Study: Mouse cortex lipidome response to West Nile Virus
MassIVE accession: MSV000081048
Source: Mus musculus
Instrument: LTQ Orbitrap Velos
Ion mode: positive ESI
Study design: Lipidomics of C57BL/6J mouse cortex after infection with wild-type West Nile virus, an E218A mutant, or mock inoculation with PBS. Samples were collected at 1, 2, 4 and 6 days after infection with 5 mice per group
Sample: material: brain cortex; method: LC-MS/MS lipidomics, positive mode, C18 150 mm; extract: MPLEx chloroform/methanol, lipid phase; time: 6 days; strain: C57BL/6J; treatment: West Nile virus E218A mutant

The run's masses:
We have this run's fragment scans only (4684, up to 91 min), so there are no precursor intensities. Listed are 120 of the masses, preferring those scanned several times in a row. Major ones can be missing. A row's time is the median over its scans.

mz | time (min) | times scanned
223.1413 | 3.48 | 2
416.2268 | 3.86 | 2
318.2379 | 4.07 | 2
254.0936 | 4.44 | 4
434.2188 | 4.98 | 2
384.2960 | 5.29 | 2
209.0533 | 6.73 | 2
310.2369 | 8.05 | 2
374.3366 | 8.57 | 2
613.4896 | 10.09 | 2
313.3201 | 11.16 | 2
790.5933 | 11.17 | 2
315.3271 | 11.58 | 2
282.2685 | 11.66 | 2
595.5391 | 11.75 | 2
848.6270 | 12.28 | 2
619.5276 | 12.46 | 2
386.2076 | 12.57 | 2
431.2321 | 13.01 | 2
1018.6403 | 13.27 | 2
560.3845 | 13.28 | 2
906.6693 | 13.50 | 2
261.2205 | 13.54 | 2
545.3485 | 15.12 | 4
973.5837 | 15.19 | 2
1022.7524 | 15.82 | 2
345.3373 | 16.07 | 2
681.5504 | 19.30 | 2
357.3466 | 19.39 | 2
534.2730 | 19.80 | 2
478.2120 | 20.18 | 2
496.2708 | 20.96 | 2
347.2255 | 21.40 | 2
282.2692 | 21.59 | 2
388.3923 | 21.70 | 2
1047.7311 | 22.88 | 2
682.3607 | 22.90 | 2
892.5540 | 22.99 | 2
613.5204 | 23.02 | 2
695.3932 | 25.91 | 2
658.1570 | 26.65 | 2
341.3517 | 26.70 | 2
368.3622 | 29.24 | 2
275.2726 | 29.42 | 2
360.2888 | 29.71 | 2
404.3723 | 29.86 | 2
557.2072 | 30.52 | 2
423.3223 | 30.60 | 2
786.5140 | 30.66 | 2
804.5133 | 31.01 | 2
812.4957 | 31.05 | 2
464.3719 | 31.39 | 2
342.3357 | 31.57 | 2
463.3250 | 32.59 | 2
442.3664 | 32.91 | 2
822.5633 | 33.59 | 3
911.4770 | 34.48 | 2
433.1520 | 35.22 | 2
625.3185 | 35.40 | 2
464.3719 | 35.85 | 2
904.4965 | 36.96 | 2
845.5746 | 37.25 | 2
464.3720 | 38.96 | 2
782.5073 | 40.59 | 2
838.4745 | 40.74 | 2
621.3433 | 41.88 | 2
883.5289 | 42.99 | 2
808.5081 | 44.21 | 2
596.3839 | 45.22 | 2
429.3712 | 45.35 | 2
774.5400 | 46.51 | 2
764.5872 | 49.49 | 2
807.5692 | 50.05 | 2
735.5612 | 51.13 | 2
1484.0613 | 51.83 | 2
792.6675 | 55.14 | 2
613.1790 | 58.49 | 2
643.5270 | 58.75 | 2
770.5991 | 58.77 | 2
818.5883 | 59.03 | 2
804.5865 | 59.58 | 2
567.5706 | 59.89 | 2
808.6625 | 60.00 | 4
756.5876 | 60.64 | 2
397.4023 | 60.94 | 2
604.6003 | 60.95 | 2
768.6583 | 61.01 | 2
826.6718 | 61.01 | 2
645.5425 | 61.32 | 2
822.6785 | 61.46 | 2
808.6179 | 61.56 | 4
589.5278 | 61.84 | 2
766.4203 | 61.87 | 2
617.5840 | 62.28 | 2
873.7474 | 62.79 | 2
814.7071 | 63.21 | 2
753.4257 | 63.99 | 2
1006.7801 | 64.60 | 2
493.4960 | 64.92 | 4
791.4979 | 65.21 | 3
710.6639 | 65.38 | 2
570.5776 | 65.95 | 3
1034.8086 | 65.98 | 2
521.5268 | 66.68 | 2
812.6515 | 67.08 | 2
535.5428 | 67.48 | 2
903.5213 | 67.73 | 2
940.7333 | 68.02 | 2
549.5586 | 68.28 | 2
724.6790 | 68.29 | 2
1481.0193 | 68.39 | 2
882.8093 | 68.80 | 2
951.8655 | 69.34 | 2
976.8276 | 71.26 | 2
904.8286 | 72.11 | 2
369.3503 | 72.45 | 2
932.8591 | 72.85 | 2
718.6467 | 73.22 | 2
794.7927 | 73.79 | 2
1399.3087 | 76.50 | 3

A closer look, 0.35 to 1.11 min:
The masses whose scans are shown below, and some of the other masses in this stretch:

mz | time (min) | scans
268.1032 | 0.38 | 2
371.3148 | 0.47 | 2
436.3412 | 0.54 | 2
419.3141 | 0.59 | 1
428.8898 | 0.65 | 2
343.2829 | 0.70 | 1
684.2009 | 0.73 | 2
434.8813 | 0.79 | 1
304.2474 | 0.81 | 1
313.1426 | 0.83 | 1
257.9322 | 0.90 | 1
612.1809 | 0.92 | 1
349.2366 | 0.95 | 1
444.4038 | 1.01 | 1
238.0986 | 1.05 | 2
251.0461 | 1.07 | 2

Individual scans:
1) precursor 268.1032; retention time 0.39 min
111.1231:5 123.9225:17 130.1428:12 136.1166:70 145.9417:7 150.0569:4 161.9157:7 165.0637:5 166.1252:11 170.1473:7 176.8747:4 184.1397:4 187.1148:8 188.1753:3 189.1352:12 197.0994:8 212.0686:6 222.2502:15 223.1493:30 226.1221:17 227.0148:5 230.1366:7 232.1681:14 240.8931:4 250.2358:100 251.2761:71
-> Tentative composition C10H14N5O4+. A better scan would help confirm this. Much of the strong signal is not assigned to this ion.

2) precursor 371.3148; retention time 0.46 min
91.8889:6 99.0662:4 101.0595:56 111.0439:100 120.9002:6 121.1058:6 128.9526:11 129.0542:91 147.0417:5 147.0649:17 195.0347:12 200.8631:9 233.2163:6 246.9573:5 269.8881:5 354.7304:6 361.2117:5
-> [M+H]+ of C22H42O4; best candidate, uncertain: Di(2-ethylhexyl) adipate, CCCCC(CC)COC(=O)CCCCC(=O)OCC(CC)CCCC. A better scan would help confirm this.
Fragment ions:
- 101.0595 C5H9O2+
- 111.0439 C6H7O2+
- 129.0542 C6H9O3+
- 147.0649 C6H11O4+
Ranked candidates for C22H42O4 [M+H]+:
- 0.70 Di(2-ethylhexyl) adipate, CCCCC(CC)COC(=O)CCCCC(=O)OCC(CC)CCCC
- 0.06 Dioctyl adipate, CCCCCCCCOC(=O)CCCCC(=O)OCCCCCCCC
- 0.24 something else

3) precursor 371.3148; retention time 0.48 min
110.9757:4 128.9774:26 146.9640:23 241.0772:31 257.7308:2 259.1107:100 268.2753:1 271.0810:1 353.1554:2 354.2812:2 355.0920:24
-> The ion is C22H43O4+. A better scan would help confirm this. Much of the strong signal is not assigned to this ion.

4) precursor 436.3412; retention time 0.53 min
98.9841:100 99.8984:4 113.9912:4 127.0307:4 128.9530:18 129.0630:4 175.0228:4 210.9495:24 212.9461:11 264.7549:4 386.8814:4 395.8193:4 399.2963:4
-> Tentative composition C26H46NO4+. A better scan would help confirm this. Much of the strong signal is not assigned to this ion.

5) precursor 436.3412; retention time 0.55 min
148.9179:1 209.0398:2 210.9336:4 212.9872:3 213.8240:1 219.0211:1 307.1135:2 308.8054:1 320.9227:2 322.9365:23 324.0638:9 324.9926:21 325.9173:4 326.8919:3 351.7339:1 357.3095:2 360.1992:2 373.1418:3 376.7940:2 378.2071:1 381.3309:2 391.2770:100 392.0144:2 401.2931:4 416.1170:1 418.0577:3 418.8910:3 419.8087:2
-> Tentative composition C26H46NO4+. A better scan would help confirm this. Much of the strong signal is not assigned to this ion.

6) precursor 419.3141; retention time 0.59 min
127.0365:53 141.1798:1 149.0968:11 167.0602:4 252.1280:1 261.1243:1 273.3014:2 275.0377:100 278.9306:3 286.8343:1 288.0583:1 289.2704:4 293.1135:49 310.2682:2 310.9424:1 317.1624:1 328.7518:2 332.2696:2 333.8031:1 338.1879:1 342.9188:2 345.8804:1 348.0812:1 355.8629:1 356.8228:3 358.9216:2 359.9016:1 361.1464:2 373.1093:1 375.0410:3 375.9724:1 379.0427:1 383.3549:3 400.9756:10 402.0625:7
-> Tentative composition C26H43O4+. Much of the strong signal is not assigned to this ion.

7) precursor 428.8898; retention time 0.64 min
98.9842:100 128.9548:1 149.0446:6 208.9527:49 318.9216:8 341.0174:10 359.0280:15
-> [M+H]+ of C9H15Cl6O4P; probably Tris(1,3-dichloro-2-propyl) phosphate, O=P(OC(CCl)CCl)(OC(CCl)CCl)OC(CCl)CCl or a near isomer.
Fragment ions:
- 208.9527 C3H8Cl2O4P+
Ranked candidates for C9H15Cl6O4P [M+H]+:
- 0.40 Tris(1,3-dichloro-2-propyl) phosphate, O=P(OC(CCl)CCl)(OC(CCl)CCl)OC(CCl)CCl
- 0.60 something else

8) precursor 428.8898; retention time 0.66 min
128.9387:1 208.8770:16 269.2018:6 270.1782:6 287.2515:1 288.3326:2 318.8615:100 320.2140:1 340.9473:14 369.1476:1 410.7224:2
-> The ion is C9H16Cl6O4P+. A better scan would help confirm this.

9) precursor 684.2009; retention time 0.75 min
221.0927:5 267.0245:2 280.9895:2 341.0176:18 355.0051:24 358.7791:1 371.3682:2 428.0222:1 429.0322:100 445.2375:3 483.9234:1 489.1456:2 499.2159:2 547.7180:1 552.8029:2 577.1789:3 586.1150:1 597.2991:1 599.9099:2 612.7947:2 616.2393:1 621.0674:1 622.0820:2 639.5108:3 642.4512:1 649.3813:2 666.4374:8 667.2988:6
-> Likely siloxane background ion. A better scan would help confirm this.

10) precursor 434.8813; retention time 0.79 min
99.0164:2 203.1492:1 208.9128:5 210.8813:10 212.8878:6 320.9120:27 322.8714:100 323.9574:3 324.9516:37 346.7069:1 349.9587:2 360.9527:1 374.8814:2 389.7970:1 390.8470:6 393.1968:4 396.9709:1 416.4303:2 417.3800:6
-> Likely inorganic or metal-containing ion.

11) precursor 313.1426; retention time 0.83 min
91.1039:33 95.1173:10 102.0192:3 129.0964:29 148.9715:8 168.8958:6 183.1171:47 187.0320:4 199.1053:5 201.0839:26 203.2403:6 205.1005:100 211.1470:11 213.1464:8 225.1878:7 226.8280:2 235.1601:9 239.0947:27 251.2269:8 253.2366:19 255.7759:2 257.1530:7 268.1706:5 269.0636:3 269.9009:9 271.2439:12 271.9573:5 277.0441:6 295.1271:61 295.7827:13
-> Tentative composition C19H21O4+. Much of the strong signal is not assigned to this ion.

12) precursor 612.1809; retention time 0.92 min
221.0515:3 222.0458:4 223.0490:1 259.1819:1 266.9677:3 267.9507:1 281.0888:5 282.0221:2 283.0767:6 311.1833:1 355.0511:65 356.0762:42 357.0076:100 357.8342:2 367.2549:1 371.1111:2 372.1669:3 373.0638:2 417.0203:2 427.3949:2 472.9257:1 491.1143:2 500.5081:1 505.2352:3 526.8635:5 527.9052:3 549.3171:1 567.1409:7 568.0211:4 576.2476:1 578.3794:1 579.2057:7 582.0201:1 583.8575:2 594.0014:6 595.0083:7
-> Likely siloxane background ion. A better scan would help confirm this.

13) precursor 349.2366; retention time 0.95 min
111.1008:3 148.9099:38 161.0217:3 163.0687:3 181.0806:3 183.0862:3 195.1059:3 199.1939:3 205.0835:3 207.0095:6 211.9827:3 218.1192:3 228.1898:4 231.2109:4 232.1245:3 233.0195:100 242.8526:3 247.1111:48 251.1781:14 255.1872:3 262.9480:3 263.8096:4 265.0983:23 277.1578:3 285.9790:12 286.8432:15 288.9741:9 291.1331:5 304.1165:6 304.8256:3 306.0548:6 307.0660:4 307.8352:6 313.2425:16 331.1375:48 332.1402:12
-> Tentative composition C21H33O4+. A better scan would help confirm this. Much of the strong signal is not assigned to this ion.

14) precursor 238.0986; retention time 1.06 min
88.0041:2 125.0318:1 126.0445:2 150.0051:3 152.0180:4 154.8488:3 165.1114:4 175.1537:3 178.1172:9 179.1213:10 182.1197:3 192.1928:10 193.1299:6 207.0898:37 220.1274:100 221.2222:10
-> The ion is C13H17ClNO+. A better scan would help confirm this. Much of the strong signal is not assigned to this ion.

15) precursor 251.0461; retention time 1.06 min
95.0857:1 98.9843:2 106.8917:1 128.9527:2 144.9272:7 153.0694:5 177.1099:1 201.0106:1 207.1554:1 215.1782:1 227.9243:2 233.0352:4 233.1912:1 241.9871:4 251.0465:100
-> Likely inorganic or metal-containing ion.

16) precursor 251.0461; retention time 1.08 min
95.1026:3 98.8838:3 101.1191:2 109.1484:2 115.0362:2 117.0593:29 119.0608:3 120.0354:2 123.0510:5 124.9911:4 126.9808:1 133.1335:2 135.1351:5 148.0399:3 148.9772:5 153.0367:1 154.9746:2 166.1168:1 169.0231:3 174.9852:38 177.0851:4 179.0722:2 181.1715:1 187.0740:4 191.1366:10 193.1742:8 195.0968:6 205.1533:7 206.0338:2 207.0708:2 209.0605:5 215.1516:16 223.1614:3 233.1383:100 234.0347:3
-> Likely inorganic or metal-containing ion. A better scan would help confirm this.

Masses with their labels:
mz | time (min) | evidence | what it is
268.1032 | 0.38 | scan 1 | tentatively C10H14N5O4+ (the spectrum may be mixed)
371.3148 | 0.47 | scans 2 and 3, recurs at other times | tentatively Di(2-ethylhexyl) adipate, C22H42O4 [M+H]+, usually a lab contaminant (perhaps background, or a peak's tail)
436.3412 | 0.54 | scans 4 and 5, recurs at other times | tentatively C26H46NO4+ (the spectrum may be mixed) (perhaps background, or a peak's tail)
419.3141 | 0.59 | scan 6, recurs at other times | tentatively C26H43O4+ (the spectrum may be mixed) (perhaps background, or a peak's tail)
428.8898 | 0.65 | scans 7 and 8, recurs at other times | likely Tris(1,3-dichloro-2-propyl) phosphate or an isomer, C9H15Cl6O4P [M+H]+, usually a lab contaminant (perhaps background, or a peak's tail)
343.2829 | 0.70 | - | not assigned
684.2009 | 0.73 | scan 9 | probably a siloxane background ion
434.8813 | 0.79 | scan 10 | probably an inorganic or metal-containing ion
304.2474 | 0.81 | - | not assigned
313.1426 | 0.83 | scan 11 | tentatively C19H21O4+ (the spectrum may be mixed)
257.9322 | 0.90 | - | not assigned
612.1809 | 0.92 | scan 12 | probably a siloxane background ion
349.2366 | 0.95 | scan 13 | tentatively C21H33O4+ (the spectrum may be mixed)
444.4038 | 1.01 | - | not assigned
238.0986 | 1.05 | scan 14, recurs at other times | probably C13H17ClNO+ (the spectrum may be mixed) (perhaps background, or a peak's tail)
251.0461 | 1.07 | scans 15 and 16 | probably an inorganic or metal-containing ion